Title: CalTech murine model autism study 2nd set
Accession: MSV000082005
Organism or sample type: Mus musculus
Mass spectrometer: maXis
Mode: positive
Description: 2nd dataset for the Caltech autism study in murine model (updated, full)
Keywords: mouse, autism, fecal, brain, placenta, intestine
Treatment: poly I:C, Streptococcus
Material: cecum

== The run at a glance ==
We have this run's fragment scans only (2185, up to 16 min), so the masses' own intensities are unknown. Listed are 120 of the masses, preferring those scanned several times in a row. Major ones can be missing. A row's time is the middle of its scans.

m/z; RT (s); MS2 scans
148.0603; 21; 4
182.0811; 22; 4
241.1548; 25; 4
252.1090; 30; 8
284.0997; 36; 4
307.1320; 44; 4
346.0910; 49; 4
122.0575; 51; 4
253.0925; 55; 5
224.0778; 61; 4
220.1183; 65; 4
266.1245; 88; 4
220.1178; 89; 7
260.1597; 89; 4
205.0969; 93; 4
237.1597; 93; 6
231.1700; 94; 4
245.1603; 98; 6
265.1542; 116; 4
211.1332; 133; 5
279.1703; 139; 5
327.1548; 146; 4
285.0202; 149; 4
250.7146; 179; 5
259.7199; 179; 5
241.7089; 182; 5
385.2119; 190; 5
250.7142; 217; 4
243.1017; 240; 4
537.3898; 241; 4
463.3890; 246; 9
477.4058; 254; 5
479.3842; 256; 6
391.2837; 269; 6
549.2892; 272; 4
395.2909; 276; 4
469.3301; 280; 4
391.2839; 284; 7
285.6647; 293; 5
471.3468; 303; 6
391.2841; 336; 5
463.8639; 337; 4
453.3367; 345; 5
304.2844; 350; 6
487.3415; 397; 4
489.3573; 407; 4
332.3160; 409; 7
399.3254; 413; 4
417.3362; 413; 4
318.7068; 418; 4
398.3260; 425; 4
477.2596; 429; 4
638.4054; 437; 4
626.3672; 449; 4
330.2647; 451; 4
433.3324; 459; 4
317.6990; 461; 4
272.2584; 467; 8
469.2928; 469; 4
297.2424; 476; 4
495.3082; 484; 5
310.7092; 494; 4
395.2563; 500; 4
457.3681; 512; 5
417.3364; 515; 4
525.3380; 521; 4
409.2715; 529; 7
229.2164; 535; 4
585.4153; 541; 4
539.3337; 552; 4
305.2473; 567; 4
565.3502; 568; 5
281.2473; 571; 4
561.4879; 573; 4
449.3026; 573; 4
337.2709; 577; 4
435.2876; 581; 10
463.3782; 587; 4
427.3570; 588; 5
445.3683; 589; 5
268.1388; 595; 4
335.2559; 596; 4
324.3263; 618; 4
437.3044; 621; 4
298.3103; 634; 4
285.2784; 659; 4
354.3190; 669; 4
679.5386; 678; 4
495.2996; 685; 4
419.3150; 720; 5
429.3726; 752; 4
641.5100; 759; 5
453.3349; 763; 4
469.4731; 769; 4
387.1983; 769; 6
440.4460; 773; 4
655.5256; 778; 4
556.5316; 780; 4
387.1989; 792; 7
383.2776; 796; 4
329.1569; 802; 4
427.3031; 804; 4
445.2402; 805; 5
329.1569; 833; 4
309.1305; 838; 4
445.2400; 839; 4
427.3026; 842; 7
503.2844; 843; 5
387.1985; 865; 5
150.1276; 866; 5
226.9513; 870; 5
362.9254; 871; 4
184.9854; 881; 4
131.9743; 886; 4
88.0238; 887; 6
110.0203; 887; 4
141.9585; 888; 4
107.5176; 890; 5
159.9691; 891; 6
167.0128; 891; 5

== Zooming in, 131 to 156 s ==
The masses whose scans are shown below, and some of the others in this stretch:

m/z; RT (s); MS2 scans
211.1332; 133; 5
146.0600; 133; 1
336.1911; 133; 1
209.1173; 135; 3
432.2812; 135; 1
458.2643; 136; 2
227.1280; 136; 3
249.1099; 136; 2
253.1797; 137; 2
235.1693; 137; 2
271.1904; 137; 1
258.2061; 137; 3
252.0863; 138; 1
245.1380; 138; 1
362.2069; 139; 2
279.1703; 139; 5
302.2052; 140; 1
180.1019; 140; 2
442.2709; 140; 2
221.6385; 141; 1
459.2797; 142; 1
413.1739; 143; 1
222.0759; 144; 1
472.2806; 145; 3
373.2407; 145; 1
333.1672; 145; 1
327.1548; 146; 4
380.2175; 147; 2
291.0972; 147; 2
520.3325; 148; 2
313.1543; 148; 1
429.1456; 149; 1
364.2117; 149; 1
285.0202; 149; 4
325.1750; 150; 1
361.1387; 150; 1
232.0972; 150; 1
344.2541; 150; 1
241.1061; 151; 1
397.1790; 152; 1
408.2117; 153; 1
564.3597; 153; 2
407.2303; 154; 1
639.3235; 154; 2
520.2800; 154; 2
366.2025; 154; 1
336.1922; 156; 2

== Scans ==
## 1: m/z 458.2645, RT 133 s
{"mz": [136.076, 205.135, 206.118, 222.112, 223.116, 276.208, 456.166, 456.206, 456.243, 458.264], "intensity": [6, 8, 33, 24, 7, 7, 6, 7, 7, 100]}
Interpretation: Ion C25H36N3O5+, likely [M+H]+ of C25H35N3O5; structure open. Estimated probability 0.88. Likely class: Phenols. A better scan would help confirm this.
Assigned peaks: 458.264: C25H36N3O5+ precursor | 276.208: C16H26N3O+ | 222.112: C12H16NO3+ | 206.118: C12H16NO2+ | 205.135: C12H17N2O+ | 136.076: C8H10NO+

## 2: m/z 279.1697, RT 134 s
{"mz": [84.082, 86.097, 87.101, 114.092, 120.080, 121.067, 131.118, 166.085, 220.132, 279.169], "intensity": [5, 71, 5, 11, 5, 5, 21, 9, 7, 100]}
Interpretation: Ion C15H23N2O3+, likely [M+H]+ of C15H22N2O3; structure open. Estimated probability 0.88. Likely class: Carboxylic acids and derivatives.
Assigned peaks: 279.169: C15H23N2O3+ precursor | 220.132: C13H18NO2+ (C2H5NO lost) | 166.085: C9H12NO2+ | 131.118: C6H15N2O+ | 120.080: C8H10N+ | 114.092: C6H12NO+ | 86.097: C5H12N+
Candidates for C15H22N2O3 [M+H]+, with the chance of each: 0.18 H-Ile-Phe, CCC(C)C(N)C(=O)NC(Cc1ccccc1)C(=O)O | 0.13 H-Leu-Phe-OH, CC(C)CC(N)C(=O)NC(Cc1ccccc1)C(=O)O | 0.69 other

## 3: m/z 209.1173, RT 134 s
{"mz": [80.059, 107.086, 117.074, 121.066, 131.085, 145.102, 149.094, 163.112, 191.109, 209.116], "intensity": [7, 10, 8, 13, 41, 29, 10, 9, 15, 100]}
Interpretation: Neutral losses: CH2O2 to 163.112, CH2O2 + H2O to 145.102. Fragments with one fitting formula: 145.102 C11H13+, 121.066 C8H9O+, 107.086 C8H11+.

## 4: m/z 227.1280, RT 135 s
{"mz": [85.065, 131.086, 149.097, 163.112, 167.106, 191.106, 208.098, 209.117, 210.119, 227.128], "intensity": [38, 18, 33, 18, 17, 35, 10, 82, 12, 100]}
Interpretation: Ion formula C12H19O4+; adduct and structure open. Estimated probability 1.00.
Assigned peaks: 227.128: C12H19O4+ precursor | 209.117: C12H17O3+ (H2O lost) | 191.106: C12H15O2+ (2 H2O lost) | 167.106: C10H15O2+ (C2H4O2 lost) | 163.112: C11H15O+ (CH2O2 + H2O lost) | 149.097: C10H13O+ (C2H6O3 lost) | 131.086: C10H11+ | 85.065: C5H9O+

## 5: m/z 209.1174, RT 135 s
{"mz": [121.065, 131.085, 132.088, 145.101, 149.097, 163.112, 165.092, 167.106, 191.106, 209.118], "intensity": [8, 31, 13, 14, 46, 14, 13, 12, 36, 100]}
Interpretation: Ion formula C12H17O3+; adduct and structure open. Estimated probability 0.99.
Assigned peaks: 209.118: C12H17O3+ precursor | 191.106: C12H15O2+ (H2O lost) | 167.106: C10H15O2+ (C2H2O lost) | 165.092: C10H13O2+ (C2H4O lost) | 163.112: C11H15O+ (CH2O2 lost) | 149.097: C10H13O+ (C2H4O2 lost) | 145.101: C11H13+ (CH2O2 + H2O lost) | 131.085: C10H11+ (C2H6O3 lost) | 121.065: C8H9O+ (C4H8O2 lost)

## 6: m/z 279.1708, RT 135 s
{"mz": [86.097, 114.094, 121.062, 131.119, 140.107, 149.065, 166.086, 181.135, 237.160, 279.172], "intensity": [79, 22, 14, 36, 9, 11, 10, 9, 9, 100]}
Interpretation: Ion C15H23N2O3+, likely [M+H]+ of C15H22N2O3; structure open. Estimated probability 0.88.
Assigned peaks: 279.172: C15H23N2O3+ precursor | 237.160: C13H21N2O2+ (C2H2O lost) | 166.086: C9H12NO2+ | 140.107: C8H14NO+ | 121.062: C3H9N2O3+ | 86.097: C5H12N+
Candidates for C15H22N2O3 [M+H]+, with the chance of each: 0.24 tolycaine, CCN(CC)CC(=O)Nc1c(C)cccc1C(=O)OC | 0.06 H-Leu-Phe-OH, CC(C)CC(N)C(=O)NC(Cc1ccccc1)C(=O)O | 0.70 other

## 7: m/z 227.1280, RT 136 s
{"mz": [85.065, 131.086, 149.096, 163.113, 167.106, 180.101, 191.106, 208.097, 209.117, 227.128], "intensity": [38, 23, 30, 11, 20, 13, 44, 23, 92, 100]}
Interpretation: Ion formula C12H19O4+; adduct and structure open. Estimated probability 1.00.
Assigned peaks: 227.128: C12H19O4+ precursor | 209.117: C12H17O3+ (H2O lost) | 191.106: C12H15O2+ (2 H2O lost) | 167.106: C10H15O2+ (C2H4O2 lost) | 163.113: C11H15O+ (CH2O2 + H2O lost) | 149.096: C10H13O+ (C2H6O3 lost) | 131.086: C10H11+ | 85.065: C5H9O+

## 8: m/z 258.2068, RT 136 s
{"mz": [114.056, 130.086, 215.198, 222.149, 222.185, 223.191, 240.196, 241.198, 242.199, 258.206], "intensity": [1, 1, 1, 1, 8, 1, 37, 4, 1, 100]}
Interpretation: Ion C14H28NO3+, likely [M+H]+ of C14H27NO3; structure open. Estimated probability 0.93.
Assigned peaks: 258.206: C14H28NO3+ precursor | 240.196: C14H26NO2+ (H2O lost) | 222.185: C14H24NO+ (2 H2O lost)
Candidates for C14H27NO3 [M+H]+, with the chance of each: 0.21 CC1NC(CCCCCCCC(=O)O)CCC1O | 0.79 other

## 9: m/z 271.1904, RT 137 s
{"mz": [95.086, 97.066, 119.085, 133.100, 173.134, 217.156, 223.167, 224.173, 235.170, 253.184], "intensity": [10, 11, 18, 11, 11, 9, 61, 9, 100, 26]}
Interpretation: Ion formula C15H27O4+; adduct and structure open. This ion alone may not settle the call. Estimated probability 0.90.
Assigned peaks: 235.170: C15H23O2+ (2 H2O lost) | 173.134: C13H17+ | 119.085: C9H11+ | 97.066: C6H9O+ | 95.086: C7H11+

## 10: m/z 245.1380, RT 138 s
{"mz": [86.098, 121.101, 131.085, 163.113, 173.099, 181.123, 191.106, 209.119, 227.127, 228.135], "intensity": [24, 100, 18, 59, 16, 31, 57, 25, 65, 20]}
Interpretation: Ion formula C12H21O5+; adduct and structure open. Estimated probability 0.98.
Assigned peaks: 227.127: C12H19O4+ (H2O lost) | 209.119: C12H17O3+ (2 H2O lost) | 191.106: C12H15O2+ (3 H2O lost) | 181.123: C11H17O2+ (CH2O2 + H2O lost) | 163.113: C11H15O+ | 131.085: C10H11+ | 121.101: C9H13+

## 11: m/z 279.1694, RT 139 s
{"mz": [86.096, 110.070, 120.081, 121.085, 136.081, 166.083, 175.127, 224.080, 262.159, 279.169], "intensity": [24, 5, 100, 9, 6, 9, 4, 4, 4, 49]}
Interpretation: Ion C15H23N2O3+, likely [M+H]+ of C15H22N2O3; structure open. A better scan would help confirm this. Estimated probability 0.78.
Assigned peaks: 279.169: C15H23N2O3+ precursor | 120.081: C8H10N+ | 86.096: C5H12N+

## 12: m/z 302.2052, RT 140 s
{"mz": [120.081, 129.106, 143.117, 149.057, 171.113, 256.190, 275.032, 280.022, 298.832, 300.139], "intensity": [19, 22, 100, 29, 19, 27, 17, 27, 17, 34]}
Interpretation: Ion formula probably C14H28N3O4+. This spectrum alone may not be enough to confirm it.

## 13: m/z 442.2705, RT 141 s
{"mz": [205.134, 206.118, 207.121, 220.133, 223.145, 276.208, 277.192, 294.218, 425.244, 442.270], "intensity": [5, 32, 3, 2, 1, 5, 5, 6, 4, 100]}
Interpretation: Ion C25H36N3O4+, likely [M+H]+ of C25H35N3O4; structure open. Estimated probability 0.88. Likely class: Phenols.
Assigned peaks: 442.270: C25H36N3O4+ precursor | 425.244: C25H33N2O4+ (NH3 lost) | 294.218: C16H28N3O2+ | 277.192: C16H25N2O2+ | 276.208: C16H26N3O+ | 223.145: C12H19N2O2+ | 220.133: C13H18NO2+ | 206.118: C12H16NO2+ | 205.134: C12H17N2O+
Candidates for C25H35N3O4 [M+H]+, with the chance of each: 0.11 NCCCCN(CCCNC(=O)CCc1ccc(O)cc1)C(=O)CCc1ccc(O)cc1 (in silico) | 0.05 O=C(CCc1ccc(O)cc1)NCCCCNCCCNC(=O)CCc1ccc(O)cc1 (in silico) | 0.84 other

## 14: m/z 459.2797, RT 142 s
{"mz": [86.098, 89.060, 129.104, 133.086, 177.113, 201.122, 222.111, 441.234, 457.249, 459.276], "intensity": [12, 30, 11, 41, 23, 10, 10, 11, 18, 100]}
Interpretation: Fragments with one fitting formula: 89.060 C4H9O2+, 86.098 C5H12N+. Commonly read as 89.060 (polyethylene glycol unit), 86.098 (leucine or isoleucine immonium), though other structures fit.

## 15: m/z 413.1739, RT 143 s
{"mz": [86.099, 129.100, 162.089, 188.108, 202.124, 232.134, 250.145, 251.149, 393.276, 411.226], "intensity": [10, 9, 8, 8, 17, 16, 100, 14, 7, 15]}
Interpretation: Ion formula probably C19H29N2O6S+. Estimated probability 0.58.
Assigned peaks: 250.145: C14H20NO3+ | 232.134: C14H18NO2+ | 202.124: C13H16NO+ | 188.108: C12H14NO+

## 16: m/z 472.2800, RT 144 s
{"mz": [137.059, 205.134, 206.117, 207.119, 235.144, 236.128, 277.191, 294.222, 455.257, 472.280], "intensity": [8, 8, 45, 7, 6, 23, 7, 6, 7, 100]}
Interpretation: Ion formula probably C26H38N3O5+. Estimated probability 0.64.
Assigned peaks: 472.280: C26H38N3O5+ precursor | 455.257: C26H35N2O5+ (NH3 lost) | 294.222: C21H28N+ | 277.191: C16H25N2O2+ | 236.128: C13H18NO3+ | 235.144: C13H19N2O2+ | 206.117: C12H16NO2+ | 205.134: C12H17N2O+ | 137.059: C8H9O2+
Candidates for C26H37N3O5 [M+H]+, with the chance of each: 0.07 COc1cc(CCC(=O)NCCCN(CCCCN)C(=O)CCc2ccc(O)cc2)ccc1O (in silico) | 0.03 COc1cc(CCC(=O)NCCCCNCCCNC(=O)CCc2ccc(O)cc2)ccc1O (in silico) | 0.90 other

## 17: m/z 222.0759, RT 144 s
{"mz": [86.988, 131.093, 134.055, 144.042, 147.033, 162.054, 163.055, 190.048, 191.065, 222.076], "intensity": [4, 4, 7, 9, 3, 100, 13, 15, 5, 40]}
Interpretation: Ion C11H12NO4+, likely [M+H]+ of C11H11NO4; structure open. A better scan would help confirm this. Estimated probability 0.71.
Assigned peaks: 222.076: C11H12NO4+ precursor | 162.054: C9H8NO2+ (C2H4O2 lost)

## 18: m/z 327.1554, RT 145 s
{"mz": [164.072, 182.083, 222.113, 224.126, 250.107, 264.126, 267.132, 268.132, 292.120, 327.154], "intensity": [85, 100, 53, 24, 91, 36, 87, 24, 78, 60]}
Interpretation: Ion formula C15H23N2O6+; adduct and structure open. Estimated probability 0.99.
Assigned peaks: 327.154: C15H23N2O6+ precursor | 292.120: C15H18NO5+ (H2O + NH3 lost) | 268.132: C14H20O5+• | 250.107: C13H16NO4+ (C2H7NO2 lost) | 222.113: C12H16NO3+ | 182.083: C9H12NO3+ | 164.072: C9H10NO2+

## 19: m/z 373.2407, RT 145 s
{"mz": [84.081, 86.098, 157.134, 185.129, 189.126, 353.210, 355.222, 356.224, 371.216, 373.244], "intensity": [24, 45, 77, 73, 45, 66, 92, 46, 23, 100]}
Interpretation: Fragments with one fitting formula: 86.098 C5H12N+, 84.081 C5H10N+. Commonly read as 86.098 (leucine or isoleucine immonium), 84.081 (lysine or pipecolate immonium), though other structures fit.

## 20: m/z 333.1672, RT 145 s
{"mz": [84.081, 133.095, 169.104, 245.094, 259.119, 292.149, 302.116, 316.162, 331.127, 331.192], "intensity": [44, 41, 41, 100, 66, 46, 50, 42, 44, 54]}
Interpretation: Fragments with one fitting formula: 84.081 C5H10N+. Commonly read as 84.081 (lysine or pipecolate immonium), though other structures fit.

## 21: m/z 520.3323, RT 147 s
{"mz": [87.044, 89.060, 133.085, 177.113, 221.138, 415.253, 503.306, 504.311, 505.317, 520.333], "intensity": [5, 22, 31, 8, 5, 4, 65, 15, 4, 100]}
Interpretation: Likely undecaethylene glycol, OCCOCCOCCOCCOCCOCCOCCOCCOCCOCCOCCO (C22H46O12, [M+NH4]+). Estimated probability 0.82. Likely class: Organooxygen compounds.
Assigned peaks: 520.333: C22H50NO12+ precursor | 503.306: C22H47O12+ (NH3 lost) | 415.253: C18H39O10+ (*OCCOCCOCCOCCOCCOCCOCCOCCOCCO) | 221.138: C10H21O5+ (*CCOCCOCCOCCOCCO) | 177.113: C8H17O4+ (*CCOCCOCCOCCO) | 133.085: C6H13O3+ (*CCOCCOCCO) | 89.060: C4H9O2+ (*CCOCCO) | 87.044: C4H7O2+
Candidates for C22H46O12 [M+NH4]+, with the chance of each: 0.82 undecaethylene glycol, OCCOCCOCCOCCOCCOCCOCCOCCOCCOCCOCCO | 0.18 other

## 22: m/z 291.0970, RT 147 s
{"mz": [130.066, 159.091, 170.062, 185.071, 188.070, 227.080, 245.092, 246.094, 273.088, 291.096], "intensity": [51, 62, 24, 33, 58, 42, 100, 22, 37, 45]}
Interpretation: [M+H]+ of C14H14N2O5; best candidate, uncertain: Malonyltryptophan, O=C(O)CC(=O)NC(Cc1c[nH]c2ccccc12)C(=O)O. Estimated probability 0.66. Likely class: Carboxylic acids and derivatives.
Assigned peaks: 291.096: C14H15N2O5+ precursor | 273.088: C14H13N2O4+ (H2O lost) | 245.092: C13H13N2O3+ (CH2O2 lost) | 227.080: C13H11N2O2+ (CH2O2 + H2O lost) | 188.070: C11H10NO2+ | 185.071: C11H9N2O+ | 159.091: C10H11N2+ | 130.066: C9H8N+
Candidates for C14H14N2O5 [M+H]+, with the chance of each: 0.66 Malonyltryptophan, O=C(O)CC(=O)NC(Cc1c[nH]c2ccccc12)C(=O)O | 0.34 other

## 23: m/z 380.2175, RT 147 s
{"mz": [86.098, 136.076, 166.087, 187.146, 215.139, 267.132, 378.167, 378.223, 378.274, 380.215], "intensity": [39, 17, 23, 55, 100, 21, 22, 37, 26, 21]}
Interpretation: Ion formula probably C19H30N3O5+. Estimated probability 0.58.
Assigned peaks: 380.215: C19H30N3O5+ precursor | 267.132: C13H19N2O4+ | 215.139: C10H19N2O3+ | 187.146: C9H19N2O2+ | 166.087: C9H12NO2+ | 136.076: C8H10NO+ | 86.098: C5H12N+
Candidates for C19H29N3O5 [M+H]+, with the chance of each: 0.14 Thr-Ile-Phe, CCC(C)C(NC(=O)C(N)C(C)O)C(=O)NC(Cc1ccccc1)C(=O)O | 0.09 Leu-Thr-Phe, CC(C)CC(N)C(=O)NC(C(=O)NC(Cc1ccccc1)C(=O)O)C(C)O | 0.05 Thr-Leu-Phe, CC(C)CC(NC(=O)C(N)C(C)O)C(=O)NC(Cc1ccccc1)C(=O)O | 0.72 other

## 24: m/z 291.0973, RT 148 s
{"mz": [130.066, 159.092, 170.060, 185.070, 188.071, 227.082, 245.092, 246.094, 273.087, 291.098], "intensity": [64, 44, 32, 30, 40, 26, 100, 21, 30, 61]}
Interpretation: Ion formula C14H15N2O5+; adduct and structure open. Estimated probability 1.00. Likely class: Carboxylic acids and derivatives.
Assigned peaks: 291.098: C14H15N2O5+ precursor | 273.087: C14H13N2O4+ (H2O lost) | 245.092: C13H13N2O3+ (CH2O2 lost) | 227.082: C13H11N2O2+ (CH2O2 + H2O lost) | 188.071: C11H10NO2+ | 185.070: C11H9N2O+ | 170.060: C11H8NO+ | 159.092: C10H11N2+ | 130.066: C9H8N+

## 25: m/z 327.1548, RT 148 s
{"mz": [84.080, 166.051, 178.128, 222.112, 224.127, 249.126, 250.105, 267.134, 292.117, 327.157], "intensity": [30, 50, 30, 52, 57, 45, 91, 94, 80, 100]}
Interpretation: Ion formula probably C15H23N2O6+. Estimated probability 0.60.
Assigned peaks: 327.157: C15H23N2O6+ precursor | 292.117: C15H18NO5+ (H2O + NH3 lost) | 267.134: C13H19N2O4+ (C2H4O2 lost) | 224.127: C12H18NO3+ | 222.112: C12H16NO3+ | 166.051: C8H8NO3+ | 84.080: C5H10N+

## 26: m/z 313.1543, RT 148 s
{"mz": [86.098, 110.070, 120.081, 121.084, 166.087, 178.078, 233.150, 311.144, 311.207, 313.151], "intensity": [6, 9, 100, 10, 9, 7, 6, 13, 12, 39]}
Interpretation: Tentatively Phe-Phe, NC(Cc1ccccc1)C(=O)NC(Cc1ccccc1)C(=O)O or a related isomer (C18H20N2O3, [M+H]+). Estimated probability 0.57. Likely class: Carboxylic acids and derivatives.
Assigned peaks: 313.151: C18H21N2O3+ precursor | 166.087: C9H12NO2+ | 120.081: C8H10N+

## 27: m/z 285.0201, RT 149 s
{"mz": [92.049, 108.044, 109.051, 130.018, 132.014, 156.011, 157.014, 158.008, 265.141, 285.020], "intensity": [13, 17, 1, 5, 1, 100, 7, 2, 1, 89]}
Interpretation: [M+H]+ of C10H9ClN4O2S; best candidate, uncertain: Sulfachloropyridazine, Nc1ccc(S(=O)(=O)Nc2ccc(Cl)nn2)cc1. Estimated probability 0.65. Likely class: Benzene and substituted derivatives.
Assigned peaks: 285.020: C10H10ClN4O2S+ precursor | 156.011: C6H6NO2S+ | 130.018: C4H5ClN3+ | 108.044: C6H6NO+ | 92.049: C6H6N+
Candidates for C10H9ClN4O2S [M+H]+, with the chance of each: 0.65 Sulfachloropyridazine, Nc1ccc(S(=O)(=O)Nc2ccc(Cl)nn2)cc1 | 0.04 Sulfaclozine, Nc1ccc(S(=O)(=O)Nc2cncc(Cl)n2)cc1 | 0.31 other

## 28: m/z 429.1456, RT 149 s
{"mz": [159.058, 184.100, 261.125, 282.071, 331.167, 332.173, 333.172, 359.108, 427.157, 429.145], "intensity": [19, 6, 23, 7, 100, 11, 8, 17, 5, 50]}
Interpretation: Ion C15H30N2O8PS+, likely [M+H]+ of C15H29N2O8PS; structure open. Estimated probability 0.92. Likely class: Carboxylic acids and derivatives.
Assigned peaks: 429.145: C15H30N2O8PS+ precursor | 331.167: C15H27N2O4S+ (H3PO4 lost)
Candidates for C15H29N2O8PS [M+H]+, with the chance of each: 0.10 butanoyl-4'-phosphopantetheine, CCCC(=O)SCCNC(=O)CCNC(=O)C(O)C(C)(C)COP(=O)(O)O | 0.90 other

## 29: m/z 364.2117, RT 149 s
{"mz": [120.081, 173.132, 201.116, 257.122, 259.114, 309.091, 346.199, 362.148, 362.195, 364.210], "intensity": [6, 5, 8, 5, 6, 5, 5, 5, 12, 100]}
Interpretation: Ion formula probably C20H30NO5+. A better scan would help confirm this.

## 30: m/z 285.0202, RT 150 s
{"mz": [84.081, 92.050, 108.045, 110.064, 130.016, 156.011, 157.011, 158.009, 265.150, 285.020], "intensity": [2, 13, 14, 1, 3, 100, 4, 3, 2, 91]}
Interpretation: Neutral formula C10H9ClN4O2S ([M+H]+); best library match Sulfachloropyridazine, SMILES n1nc(Cl)ccc1NS(=O)(=O)c1ccc(N)cc1. Alternative with the same formula: Sulfaclozine (Nc1ccc(S(=O)(=O)Nc2cncc(Cl)n2)cc1). (Benzene and substituted derivatives).
Assigned peaks: 285.020: C10H10ClN4O2S+ precursor | 156.011: C6H6NO2S+ | 130.016: C4H5ClN3+ | 108.045: C6H6NO+ | 92.050: C6H6N+

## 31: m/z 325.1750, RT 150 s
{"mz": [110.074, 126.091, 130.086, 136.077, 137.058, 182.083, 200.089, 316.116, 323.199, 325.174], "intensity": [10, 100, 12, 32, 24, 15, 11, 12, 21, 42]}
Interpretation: No annotation.

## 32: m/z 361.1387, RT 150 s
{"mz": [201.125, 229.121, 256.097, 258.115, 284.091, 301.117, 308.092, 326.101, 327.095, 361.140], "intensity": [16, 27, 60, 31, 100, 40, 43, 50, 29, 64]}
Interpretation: Neutral losses: H2O + NH3 to 326.101, C2H4O2 to 301.117.

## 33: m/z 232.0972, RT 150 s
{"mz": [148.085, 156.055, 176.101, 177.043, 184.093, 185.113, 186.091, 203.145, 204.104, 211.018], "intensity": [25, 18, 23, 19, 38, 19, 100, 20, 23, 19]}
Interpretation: Ion C13H14NO3+, likely [M+H]+ of C13H13NO3; structure open. Some main peaks are unassigned, so the spectrum may be mixed.

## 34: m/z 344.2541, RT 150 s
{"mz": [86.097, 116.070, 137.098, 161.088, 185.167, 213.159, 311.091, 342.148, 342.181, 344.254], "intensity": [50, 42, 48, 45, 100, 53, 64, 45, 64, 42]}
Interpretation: Ion formula C17H34N3O4+; adduct and structure open. A better scan would help confirm this.

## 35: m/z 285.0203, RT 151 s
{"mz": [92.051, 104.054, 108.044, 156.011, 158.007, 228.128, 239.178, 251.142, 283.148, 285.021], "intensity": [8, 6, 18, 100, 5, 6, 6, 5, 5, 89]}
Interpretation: [M+H]+ of C10H9ClN4O2S; best candidate, uncertain: Sulfachloropyridazine, Nc1ccc(S(=O)(=O)Nc2ccc(Cl)nn2)cc1. Estimated probability 0.53. Likely class: Benzene and substituted derivatives. A better scan would help confirm this.
Assigned peaks: 285.021: C10H10ClN4O2S+ precursor | 156.011: C6H6NO2S+ | 108.044: C6H6NO+
Candidates for C10H9ClN4O2S [M+H]+, with the chance of each: 0.53 Sulfachloropyridazine, Nc1ccc(S(=O)(=O)Nc2ccc(Cl)nn2)cc1 | 0.19 Sulfaclozine, Nc1ccc(S(=O)(=O)Nc2cncc(Cl)n2)cc1 | 0.28 other

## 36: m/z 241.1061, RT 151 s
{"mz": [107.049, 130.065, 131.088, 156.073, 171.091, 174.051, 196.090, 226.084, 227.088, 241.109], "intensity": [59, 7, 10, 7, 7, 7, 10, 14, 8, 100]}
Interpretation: Fragments with one fitting formula: 130.065 C9H8N+.

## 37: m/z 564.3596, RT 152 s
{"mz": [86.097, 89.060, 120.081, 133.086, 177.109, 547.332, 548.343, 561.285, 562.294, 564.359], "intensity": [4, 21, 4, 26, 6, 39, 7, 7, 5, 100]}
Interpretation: Likely dodecaethylene glycol, OCCOCCOCCOCCOCCOCCOCCOCCOCCOCCOCCOCCO (C24H50O13, [M+NH4]+). Estimated probability 0.83.
Assigned peaks: 564.359: C24H54NO13+ precursor | 547.332: C24H51O13+ (NH3 lost) | 133.086: C6H13O3+ (*CCOCCOCCO) | 89.060: C4H9O2+ (*CCOCCO)
Candidates for C24H50O13 [M+NH4]+, with the chance of each: 0.83 dodecaethylene glycol, OCCOCCOCCOCCOCCOCCOCCOCCOCCOCCOCCOCCO | 0.17 other

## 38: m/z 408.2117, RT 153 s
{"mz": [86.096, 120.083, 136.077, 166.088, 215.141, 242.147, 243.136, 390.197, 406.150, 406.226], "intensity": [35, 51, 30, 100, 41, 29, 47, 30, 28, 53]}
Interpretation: Ion C20H30N3O6+, likely [M+H]+ of C20H29N3O6; structure open.

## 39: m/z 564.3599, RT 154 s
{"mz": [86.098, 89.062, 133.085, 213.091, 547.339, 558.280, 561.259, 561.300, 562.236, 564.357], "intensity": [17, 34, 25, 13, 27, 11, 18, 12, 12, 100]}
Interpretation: Ion formula probably C24H54NO13+.

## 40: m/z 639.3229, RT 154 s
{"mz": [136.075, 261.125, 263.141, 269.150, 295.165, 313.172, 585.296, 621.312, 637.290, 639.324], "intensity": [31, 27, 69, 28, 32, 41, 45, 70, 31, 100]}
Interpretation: Neutral losses: H2O to 621.312. Candidate ion formulas, none certain: C34H47N4O6S+ 0.09.

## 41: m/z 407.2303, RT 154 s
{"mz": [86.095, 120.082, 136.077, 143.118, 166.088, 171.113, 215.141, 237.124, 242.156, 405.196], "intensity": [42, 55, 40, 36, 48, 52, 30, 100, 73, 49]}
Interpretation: Fragments with one fitting formula: 136.077 C8H10NO+, 120.082 C8H10N+, 86.095 C5H12N+. Commonly read as 136.077 (tyrosine immonium), 120.082 (phenylalanine immonium), 86.095 (leucine or isoleucine immonium), though other structures fit.

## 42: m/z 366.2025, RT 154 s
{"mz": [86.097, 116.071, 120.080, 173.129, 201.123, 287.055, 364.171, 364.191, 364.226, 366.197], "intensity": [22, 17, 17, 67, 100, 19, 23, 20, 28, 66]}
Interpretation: Fragments with one fitting formula: 116.071 C5H10NO2+, 86.097 C5H12N+. Commonly read as 86.097 (leucine or isoleucine immonium), though other structures fit.

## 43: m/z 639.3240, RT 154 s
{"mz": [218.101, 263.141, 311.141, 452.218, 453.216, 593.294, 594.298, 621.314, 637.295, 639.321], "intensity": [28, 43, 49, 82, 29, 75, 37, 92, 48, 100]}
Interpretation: Neutral losses: H2O to 621.314.

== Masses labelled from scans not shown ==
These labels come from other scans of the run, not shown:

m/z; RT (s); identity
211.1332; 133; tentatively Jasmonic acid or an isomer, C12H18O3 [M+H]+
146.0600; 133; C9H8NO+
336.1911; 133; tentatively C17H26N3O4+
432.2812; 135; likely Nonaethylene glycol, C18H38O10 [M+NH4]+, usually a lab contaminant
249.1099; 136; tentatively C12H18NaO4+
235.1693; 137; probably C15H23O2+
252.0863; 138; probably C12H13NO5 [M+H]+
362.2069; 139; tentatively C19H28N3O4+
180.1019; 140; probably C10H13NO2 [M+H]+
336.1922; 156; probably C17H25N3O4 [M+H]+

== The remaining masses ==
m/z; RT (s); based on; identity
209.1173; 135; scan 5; C12H17O3+
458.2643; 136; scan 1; probably C25H35N3O5 [M+H]+
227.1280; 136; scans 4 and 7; C12H19O4+
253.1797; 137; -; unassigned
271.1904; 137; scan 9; probably C15H27O4+
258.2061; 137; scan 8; probably C14H27NO3 [M+H]+
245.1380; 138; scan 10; C12H21O5+
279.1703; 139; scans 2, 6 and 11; probably C15H22N2O3 [M+H]+
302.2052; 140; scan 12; tentatively C14H28N3O4+
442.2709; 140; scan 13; probably C25H35N3O4 [M+H]+
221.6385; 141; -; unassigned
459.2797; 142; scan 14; unassigned
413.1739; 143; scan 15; tentatively C19H29N2O6S+
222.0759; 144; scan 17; probably C11H11NO4 [M+H]+
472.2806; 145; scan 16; tentatively C26H38N3O5+
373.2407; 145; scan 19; unassigned
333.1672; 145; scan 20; unassigned
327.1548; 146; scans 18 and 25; C15H23N2O6+
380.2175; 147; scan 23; tentatively C19H30N3O5+
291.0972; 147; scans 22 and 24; tentatively Malonyltryptophan, C14H14N2O5 [M+H]+
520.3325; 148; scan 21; likely undecaethylene glycol, C22H46O12 [M+NH4]+, usually a lab contaminant
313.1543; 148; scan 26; tentatively Phe-Phe or an isomer, C18H20N2O3 [M+H]+
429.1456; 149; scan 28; probably C15H29N2O8PS [M+H]+
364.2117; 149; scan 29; tentatively C20H30NO5+
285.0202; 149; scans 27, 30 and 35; putatively Sulfachloropyridazine or an isomer, C10H9ClN4O2S [M+H]+, often an added standard
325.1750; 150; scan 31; unassigned
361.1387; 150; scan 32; unassigned
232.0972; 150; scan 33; probably C13H13NO3 [M+H]+ (the spectrum may be mixed)
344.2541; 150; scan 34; probably C17H34N3O4+
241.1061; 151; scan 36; unassigned
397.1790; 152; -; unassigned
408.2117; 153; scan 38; probably C20H29N3O6 [M+H]+
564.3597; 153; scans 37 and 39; likely dodecaethylene glycol, C24H50O13 [M+NH4]+, usually a lab contaminant
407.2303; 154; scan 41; unassigned
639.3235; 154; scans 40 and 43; unassigned
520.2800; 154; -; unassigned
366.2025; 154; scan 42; unassigned